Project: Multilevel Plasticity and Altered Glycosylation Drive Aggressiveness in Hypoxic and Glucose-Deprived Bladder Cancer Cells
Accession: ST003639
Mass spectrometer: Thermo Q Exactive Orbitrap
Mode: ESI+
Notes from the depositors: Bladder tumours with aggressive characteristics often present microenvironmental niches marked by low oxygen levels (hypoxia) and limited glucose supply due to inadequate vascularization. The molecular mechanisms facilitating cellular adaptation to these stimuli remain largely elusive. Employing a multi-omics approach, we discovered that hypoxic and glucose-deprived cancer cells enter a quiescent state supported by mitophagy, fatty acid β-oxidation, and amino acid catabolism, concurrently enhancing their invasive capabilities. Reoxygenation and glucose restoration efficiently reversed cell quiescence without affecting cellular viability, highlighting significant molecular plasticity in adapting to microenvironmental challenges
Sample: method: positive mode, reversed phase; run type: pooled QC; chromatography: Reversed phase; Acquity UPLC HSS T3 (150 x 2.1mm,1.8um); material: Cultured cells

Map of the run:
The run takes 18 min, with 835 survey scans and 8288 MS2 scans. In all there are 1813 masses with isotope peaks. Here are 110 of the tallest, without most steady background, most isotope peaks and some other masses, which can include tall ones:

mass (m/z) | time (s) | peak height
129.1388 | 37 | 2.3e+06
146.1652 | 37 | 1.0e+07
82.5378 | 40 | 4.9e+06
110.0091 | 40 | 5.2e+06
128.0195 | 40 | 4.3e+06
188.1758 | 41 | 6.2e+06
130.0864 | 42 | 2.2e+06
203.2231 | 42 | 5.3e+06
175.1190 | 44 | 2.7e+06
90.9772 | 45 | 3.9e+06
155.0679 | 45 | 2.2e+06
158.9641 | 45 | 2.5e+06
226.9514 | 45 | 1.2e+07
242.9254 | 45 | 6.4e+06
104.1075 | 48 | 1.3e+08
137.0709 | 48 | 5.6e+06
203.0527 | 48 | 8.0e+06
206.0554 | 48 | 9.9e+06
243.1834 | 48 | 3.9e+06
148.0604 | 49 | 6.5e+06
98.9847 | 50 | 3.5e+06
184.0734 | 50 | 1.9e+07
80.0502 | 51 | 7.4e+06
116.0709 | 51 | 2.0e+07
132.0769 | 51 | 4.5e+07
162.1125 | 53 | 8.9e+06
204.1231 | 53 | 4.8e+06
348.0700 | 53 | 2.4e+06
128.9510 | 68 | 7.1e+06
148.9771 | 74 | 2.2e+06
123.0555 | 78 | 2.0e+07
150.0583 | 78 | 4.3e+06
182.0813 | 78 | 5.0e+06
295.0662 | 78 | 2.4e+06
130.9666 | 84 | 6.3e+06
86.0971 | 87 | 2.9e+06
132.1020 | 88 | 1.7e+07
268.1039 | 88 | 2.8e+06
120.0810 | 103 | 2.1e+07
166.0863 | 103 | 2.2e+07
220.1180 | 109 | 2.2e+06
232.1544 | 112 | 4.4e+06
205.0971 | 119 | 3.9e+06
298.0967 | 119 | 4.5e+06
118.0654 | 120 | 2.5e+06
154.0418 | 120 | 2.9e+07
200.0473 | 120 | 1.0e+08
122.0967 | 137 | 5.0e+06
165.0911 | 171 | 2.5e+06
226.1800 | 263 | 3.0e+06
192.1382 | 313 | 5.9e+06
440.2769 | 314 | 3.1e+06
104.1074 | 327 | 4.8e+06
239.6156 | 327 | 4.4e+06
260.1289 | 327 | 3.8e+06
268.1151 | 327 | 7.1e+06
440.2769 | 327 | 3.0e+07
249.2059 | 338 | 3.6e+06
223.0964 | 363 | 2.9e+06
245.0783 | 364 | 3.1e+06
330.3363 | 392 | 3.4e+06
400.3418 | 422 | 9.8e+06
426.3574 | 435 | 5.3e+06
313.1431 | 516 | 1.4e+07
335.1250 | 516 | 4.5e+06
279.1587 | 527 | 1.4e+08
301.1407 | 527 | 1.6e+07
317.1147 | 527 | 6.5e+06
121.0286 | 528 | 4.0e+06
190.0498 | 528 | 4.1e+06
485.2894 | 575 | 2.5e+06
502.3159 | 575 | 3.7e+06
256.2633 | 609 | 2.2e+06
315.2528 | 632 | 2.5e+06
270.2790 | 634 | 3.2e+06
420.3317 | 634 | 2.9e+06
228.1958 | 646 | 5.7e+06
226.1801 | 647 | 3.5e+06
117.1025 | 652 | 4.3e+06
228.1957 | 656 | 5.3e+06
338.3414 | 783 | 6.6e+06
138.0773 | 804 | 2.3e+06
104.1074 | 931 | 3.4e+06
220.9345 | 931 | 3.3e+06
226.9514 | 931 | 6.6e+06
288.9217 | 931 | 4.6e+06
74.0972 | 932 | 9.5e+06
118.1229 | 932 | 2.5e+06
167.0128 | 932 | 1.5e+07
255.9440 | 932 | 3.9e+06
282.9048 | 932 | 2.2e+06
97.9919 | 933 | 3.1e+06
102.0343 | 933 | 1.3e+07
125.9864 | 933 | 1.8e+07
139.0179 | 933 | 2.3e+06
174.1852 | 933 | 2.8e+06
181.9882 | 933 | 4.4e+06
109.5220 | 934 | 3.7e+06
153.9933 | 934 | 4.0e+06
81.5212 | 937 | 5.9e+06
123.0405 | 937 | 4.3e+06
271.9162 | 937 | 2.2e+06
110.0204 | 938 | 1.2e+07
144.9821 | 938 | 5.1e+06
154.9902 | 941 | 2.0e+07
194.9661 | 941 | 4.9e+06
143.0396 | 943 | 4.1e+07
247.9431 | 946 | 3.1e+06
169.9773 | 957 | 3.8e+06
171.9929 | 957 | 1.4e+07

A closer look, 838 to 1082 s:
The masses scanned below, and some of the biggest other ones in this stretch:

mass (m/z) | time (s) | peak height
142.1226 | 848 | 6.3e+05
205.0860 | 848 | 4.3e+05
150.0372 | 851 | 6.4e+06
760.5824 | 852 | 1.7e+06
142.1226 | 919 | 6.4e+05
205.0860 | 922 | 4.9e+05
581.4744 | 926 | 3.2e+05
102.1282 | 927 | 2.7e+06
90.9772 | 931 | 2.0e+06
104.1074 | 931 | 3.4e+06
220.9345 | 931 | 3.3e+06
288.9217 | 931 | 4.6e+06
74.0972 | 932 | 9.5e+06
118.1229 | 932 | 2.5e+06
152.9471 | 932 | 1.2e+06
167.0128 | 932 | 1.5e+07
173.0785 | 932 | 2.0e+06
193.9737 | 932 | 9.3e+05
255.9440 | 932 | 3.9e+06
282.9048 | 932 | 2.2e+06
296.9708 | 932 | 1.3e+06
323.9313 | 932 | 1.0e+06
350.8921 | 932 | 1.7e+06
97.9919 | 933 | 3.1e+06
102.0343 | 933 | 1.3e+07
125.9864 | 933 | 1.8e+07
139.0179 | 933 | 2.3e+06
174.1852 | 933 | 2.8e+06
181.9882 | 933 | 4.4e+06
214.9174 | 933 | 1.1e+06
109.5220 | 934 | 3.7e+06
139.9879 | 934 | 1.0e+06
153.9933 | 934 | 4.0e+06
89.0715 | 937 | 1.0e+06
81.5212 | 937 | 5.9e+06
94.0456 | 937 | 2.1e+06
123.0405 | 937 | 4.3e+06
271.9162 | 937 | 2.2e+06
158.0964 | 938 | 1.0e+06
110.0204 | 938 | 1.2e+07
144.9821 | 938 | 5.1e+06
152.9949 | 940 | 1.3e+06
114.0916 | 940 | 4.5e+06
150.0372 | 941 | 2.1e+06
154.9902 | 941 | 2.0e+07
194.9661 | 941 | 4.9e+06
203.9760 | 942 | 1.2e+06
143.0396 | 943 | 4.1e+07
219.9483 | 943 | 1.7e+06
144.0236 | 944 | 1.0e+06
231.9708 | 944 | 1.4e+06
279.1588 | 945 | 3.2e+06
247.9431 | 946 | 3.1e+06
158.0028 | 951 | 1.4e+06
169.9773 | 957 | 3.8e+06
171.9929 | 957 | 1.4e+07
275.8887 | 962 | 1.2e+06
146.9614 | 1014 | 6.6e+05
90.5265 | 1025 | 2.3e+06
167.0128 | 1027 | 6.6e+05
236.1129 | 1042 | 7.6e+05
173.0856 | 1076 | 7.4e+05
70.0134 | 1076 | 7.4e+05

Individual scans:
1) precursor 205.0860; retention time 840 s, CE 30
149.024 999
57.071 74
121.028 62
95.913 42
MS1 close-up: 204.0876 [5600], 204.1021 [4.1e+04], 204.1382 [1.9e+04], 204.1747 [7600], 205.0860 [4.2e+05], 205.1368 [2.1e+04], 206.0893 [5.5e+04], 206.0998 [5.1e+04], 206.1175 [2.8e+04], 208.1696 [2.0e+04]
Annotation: Composition C12H13O3+; not identified further. Estimated probability 1.00. Likely class: Benzene and substituted derivatives.
Annotated peaks: 57.071 C4H9+; 121.028 C7H5O2+ (loss of C5H8O); 149.024 C8H5O3+ (loss of C4H8)

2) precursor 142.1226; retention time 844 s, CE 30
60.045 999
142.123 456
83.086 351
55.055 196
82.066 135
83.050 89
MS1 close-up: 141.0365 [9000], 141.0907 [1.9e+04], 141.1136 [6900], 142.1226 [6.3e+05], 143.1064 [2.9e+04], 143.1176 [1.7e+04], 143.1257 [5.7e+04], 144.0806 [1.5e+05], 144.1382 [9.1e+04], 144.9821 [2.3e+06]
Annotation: Likely formula C8H15NO ([M+H]+, ion C8H16NO+). Estimated probability 0.91.
Annotated peaks: 55.055 C4H7+ (loss of C4H9NO); 60.045 C2H6NO+ (loss of C6H10); 82.066 C5H8N+ (loss of C3H8O); 83.050 C5H7O+ (loss of C3H9N); 83.086 C6H11+ (loss of C2H5NO); 142.123 C8H16NO+ (precursor)
Candidates for C8H15NO [M+H]+, with the chance of each: N-Cyclohexylacetamide, CC(=O)NC1CCCCC1: 0.47; other: 0.53

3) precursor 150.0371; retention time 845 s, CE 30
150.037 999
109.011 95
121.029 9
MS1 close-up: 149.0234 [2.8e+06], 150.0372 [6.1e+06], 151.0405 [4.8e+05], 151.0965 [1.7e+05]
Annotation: Composition C8H8NS+; not identified further. Estimated probability 1.00. Likely class: Benzothiazoles.
Annotated peaks: 109.011 C6H5S+ (loss of C2H3N); 150.037 C8H8NS+ (precursor)

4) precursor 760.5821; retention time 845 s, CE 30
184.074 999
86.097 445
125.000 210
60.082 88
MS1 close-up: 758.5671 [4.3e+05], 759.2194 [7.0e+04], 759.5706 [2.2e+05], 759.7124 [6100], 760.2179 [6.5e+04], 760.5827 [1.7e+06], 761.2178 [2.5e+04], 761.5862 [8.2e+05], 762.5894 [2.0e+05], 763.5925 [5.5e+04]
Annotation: Level 3: PC 34:1 | C42H82NO8P | [M+H]+.
Annotated peaks: 60.082 C3H10N+; 86.097 C5H12N+; 125.000 C2H6O4P+; 184.074 C5H15NO4P+

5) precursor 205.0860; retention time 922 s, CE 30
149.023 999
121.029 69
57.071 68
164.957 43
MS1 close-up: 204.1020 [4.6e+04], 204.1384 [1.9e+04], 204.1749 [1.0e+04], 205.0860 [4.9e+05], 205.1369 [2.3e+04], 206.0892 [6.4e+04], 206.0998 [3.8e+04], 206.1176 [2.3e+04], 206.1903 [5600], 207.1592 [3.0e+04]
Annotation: Likely Monobutyl phthalate, CCCCOC(=O)c1ccccc1C(=O)O or a close isomer (C12H14O4, [M+H-H2O]+). Estimated probability 0.85. Likely class: Benzene and substituted derivatives.
Annotated peaks: 57.071 C4H9+; 121.029 C7H5O2+ (loss of C5H8O); 149.023 C8H5O3+ (loss of C4H8)
Candidates for C12H14O4 [M+H-H2O]+, with the chance of each: Monobutyl phthalate, CCCCOC(=O)c1ccccc1C(=O)O: 0.40; other: 0.60

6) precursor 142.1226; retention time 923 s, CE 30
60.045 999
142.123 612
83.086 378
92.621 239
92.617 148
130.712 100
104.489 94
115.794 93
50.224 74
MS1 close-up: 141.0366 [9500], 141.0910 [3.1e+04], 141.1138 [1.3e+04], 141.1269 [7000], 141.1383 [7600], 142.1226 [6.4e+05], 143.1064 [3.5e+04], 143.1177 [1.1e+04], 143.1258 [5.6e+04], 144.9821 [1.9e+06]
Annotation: Likely formula C8H15NO ([M+H]+, ion C8H16NO+). Estimated probability 0.91.
Annotated peaks: 60.045 C2H6NO+ (loss of C6H10); 83.086 C6H11+ (loss of C2H5NO); 142.123 C8H16NO+ (precursor)
Candidates for C8H15NO [M+H]+, with the chance of each: N-Cyclohexylacetamide, CC(=O)NC1CCCCC1: 0.47; other: 0.53

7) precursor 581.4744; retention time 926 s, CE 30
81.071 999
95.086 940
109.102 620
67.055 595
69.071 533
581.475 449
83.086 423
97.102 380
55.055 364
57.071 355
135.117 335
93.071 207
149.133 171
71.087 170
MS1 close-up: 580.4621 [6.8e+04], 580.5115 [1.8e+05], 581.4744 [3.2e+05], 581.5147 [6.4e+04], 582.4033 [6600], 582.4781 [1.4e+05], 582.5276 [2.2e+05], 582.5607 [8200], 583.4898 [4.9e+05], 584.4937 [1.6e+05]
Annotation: Low-mass fragments fit 149.133 C11H17+, 135.117 C10H15+, 109.102 C8H13+, 97.102 C7H13+, 95.086 C7H11+, 93.071 C7H9+, 83.086 C6H11+, 81.071 C6H9+, 69.071 C5H9+, 67.055 C5H7+, 57.071 C4H9+, 55.055 C4H7+.

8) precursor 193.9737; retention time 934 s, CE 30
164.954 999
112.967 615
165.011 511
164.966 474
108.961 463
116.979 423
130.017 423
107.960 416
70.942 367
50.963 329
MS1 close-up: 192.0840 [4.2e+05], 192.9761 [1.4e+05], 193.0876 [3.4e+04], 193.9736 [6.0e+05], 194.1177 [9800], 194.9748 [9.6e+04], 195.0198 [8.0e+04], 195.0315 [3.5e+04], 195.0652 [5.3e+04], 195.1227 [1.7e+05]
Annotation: Likely inorganic or metal-containing ion. Estimated probability 0.65.

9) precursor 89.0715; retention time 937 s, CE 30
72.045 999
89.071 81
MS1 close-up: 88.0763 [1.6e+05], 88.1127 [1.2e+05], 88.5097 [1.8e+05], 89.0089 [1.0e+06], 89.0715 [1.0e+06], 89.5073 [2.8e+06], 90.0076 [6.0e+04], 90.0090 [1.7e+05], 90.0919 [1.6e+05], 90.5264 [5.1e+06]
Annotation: Likely formula C3H8N2O ([M+H]+, ion C3H9N2O+). Estimated probability 0.79. The spectrum may be mixed.
Annotated peaks: 72.045 C3H6NO+ (loss of NH3); 89.071 C3H9N2O+ (precursor)
Candidates for C3H8N2O [M+H]+, with the chance of each: 1,1-Dimethylurea, CN(C)C(N)=O: 0.07; beta-alaninamide, NCCC(N)=O: 0.07; other: 0.86

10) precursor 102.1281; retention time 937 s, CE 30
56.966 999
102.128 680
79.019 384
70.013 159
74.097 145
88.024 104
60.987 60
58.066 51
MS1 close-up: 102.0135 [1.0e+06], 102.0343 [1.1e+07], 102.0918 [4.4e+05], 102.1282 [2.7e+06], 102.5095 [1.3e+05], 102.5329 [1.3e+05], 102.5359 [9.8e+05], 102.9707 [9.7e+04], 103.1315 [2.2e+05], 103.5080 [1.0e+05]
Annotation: Tentative composition C6H16N+. A better scan would help confirm this. Some main peaks are unassigned, so the spectrum may be mixed. The spectrum may be mixed.

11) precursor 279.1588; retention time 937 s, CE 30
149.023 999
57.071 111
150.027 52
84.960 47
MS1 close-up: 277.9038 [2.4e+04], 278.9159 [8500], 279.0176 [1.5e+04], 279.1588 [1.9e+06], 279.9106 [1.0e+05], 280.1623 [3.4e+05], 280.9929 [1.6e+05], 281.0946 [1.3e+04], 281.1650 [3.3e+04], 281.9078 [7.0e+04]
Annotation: Tentatively Dibutyl phthalate, CCCCOC(=O)c1ccccc1C(=O)OCCCC or a related isomer (C16H22O4, [M+H]+). Estimated probability 0.68. Likely class: Benzene and substituted derivatives.
Annotated peaks: 57.071 C4H9+; 149.023 C8H5O3+

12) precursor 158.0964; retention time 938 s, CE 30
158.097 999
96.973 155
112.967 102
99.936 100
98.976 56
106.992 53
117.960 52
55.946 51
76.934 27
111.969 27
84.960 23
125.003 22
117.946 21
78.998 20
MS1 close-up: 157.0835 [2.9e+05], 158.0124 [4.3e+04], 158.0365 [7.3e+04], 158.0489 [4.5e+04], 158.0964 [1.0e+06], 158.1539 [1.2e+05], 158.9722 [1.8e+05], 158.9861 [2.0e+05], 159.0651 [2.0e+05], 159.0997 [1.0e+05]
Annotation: Tentative composition C11H12N+. Possibly formed in the source.

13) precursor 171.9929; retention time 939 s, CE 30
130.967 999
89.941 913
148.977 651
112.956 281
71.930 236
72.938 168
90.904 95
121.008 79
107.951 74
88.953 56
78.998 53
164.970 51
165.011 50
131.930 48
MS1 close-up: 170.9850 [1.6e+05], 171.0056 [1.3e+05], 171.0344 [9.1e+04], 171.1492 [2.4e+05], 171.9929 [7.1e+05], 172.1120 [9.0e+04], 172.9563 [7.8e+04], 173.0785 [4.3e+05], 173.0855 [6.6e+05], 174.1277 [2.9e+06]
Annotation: Likely inorganic or metal-containing ion. Estimated probability 0.80.

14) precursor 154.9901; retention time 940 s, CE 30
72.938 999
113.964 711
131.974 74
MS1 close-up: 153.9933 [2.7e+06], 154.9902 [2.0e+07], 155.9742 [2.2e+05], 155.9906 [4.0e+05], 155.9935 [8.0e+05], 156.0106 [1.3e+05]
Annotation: Likely inorganic or metal-containing ion. Estimated probability 0.80.

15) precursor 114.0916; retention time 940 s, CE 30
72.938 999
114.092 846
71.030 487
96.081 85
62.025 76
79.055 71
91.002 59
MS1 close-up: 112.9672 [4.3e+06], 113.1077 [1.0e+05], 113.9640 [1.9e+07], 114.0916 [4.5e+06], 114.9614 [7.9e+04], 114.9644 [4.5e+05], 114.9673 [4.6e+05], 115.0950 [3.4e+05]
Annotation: Composition C6H12NO+; not identified further. A better scan would help confirm this. Some main peaks are unassigned, so the spectrum may be mixed. The spectrum may be mixed.

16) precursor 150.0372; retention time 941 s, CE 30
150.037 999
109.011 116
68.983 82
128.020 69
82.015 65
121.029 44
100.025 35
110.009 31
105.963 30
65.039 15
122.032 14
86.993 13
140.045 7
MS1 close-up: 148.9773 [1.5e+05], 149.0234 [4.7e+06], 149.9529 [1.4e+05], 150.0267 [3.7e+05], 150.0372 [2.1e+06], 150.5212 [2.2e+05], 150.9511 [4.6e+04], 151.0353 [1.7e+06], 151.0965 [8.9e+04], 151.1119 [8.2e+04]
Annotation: Likely magnesium adduct ion: MgC4H9NO2Na+. Estimated probability 0.65.

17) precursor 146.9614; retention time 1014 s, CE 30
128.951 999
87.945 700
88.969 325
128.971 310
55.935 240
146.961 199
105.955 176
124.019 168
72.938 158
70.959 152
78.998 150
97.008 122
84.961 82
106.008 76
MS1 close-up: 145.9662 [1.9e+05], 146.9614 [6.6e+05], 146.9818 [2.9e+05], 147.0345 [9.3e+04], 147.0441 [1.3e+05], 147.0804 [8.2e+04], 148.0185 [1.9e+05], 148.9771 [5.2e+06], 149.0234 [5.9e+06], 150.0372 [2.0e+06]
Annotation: Likely inorganic or metal-containing ion. Estimated probability 0.80. The spectrum may be mixed.

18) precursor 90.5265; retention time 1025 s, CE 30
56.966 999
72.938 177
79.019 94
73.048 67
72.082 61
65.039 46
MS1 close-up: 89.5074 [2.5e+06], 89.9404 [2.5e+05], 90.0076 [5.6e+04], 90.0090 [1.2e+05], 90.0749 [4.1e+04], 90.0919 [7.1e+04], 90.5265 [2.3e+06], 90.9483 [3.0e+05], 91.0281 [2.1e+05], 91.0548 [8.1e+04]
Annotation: No confident match or formula.

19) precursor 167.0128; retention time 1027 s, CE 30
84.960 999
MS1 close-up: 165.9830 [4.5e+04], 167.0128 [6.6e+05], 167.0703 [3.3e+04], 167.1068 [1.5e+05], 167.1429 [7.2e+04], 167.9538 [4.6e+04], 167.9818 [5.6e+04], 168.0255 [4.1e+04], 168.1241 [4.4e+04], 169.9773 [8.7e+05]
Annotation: Likely inorganic or metal-containing ion. Estimated probability 0.80.

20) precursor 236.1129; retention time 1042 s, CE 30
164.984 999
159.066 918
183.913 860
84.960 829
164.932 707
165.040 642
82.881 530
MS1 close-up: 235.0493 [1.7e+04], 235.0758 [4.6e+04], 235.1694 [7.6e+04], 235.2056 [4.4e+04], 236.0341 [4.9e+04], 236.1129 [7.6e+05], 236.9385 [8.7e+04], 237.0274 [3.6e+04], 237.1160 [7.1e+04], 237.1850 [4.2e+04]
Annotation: Tentative composition C9H18NO6+. Some main peaks are unassigned, so the spectrum may be mixed.

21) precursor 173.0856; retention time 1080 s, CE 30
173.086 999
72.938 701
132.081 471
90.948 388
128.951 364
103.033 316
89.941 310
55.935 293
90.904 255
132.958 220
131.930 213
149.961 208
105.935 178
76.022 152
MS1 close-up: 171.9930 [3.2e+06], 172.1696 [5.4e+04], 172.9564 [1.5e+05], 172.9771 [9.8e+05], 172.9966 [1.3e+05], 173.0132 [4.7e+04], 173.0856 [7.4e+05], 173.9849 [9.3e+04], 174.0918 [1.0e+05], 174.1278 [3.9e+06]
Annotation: Tentative composition C6H13N4S+. This spectrum alone may not be enough to confirm it. Some main peaks are unassigned, so the spectrum may be mixed. The spectrum may be mixed.

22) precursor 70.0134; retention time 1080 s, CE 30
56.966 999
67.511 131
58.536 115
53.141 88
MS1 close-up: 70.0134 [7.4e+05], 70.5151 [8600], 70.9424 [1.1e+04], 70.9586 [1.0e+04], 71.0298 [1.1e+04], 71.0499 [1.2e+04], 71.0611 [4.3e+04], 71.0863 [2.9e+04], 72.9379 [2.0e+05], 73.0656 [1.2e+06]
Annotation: Likely inorganic or metal-containing ion. A better scan would help confirm this. Estimated probability 0.78.

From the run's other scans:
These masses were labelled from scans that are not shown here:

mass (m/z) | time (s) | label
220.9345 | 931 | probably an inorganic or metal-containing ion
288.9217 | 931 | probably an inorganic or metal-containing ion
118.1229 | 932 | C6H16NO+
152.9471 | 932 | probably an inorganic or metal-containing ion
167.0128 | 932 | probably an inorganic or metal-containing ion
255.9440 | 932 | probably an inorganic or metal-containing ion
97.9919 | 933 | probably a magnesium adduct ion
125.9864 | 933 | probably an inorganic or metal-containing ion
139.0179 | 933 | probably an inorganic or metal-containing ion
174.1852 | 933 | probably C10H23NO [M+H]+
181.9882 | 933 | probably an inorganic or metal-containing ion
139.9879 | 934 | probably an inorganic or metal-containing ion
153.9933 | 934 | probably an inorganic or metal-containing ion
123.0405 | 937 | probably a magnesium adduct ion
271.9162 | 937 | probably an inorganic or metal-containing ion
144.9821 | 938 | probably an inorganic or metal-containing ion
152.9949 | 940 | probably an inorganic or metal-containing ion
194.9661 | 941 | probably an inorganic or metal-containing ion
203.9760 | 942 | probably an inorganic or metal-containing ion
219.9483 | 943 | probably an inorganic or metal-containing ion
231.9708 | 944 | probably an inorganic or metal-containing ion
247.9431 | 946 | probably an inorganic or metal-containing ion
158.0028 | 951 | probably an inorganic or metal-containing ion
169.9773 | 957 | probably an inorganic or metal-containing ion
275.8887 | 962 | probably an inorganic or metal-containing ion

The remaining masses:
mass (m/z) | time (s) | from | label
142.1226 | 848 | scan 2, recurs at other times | probably C8H15NO [M+H]+ (perhaps background, or a peak's tail)
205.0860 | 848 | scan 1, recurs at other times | C12H13O3+ (perhaps background, or a peak's tail)
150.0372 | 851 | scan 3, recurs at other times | C8H8NS+ (perhaps background, or a peak's tail)
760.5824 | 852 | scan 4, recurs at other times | PC 34:1, C42H82NO8P [M+H]+ (perhaps background, or a peak's tail)
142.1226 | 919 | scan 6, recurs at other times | probably C8H15NO [M+H]+ (perhaps background, or a peak's tail)
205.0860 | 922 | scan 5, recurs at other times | likely Monobutyl phthalate or an isomer, C12H14O4 [M+H-H2O]+, usually a lab contaminant (perhaps background, or a peak's tail)
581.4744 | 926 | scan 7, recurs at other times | unknown (perhaps background, or a peak's tail)
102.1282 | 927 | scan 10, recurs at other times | tentatively C6H16N+ (the spectrum may be mixed) (perhaps background, or a peak's tail)
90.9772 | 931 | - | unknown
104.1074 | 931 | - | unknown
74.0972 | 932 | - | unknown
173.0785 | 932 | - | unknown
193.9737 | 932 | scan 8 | probably an inorganic or metal-containing ion
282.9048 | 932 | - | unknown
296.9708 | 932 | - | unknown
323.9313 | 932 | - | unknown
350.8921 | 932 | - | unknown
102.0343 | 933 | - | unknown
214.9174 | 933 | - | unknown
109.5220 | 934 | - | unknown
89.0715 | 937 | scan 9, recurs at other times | probably C3H8N2O [M+H]+ (the spectrum may be mixed) (perhaps background, or a peak's tail)
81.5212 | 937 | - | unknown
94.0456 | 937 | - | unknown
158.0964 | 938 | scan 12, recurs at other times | tentatively C11H12N+ (perhaps background, or a peak's tail)
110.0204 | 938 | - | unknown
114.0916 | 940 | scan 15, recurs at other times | probably C6H12NO+ (the spectrum may be mixed) (perhaps background, or a peak's tail)
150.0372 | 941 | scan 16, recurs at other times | probably a magnesium adduct ion (perhaps background, or a peak's tail)
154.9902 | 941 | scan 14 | probably an inorganic or metal-containing ion
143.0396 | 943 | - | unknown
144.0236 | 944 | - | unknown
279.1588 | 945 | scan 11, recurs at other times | tentatively Dibutyl phthalate or an isomer, C16H22O4 [M+H]+, usually a lab contaminant (perhaps background, or a peak's tail)
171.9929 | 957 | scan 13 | probably an inorganic or metal-containing ion
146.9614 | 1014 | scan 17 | probably an inorganic or metal-containing ion
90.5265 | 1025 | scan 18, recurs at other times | unknown (perhaps background, or a peak's tail)
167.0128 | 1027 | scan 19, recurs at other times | probably an inorganic or metal-containing ion (perhaps background, or a peak's tail)
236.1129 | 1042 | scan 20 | tentatively C9H18NO6+ (the spectrum may be mixed)
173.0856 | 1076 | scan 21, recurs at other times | tentatively C6H13N4S+ (the spectrum may be mixed) (perhaps background, or a peak's tail)
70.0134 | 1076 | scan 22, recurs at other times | probably an inorganic or metal-containing ion (perhaps background, or a peak's tail)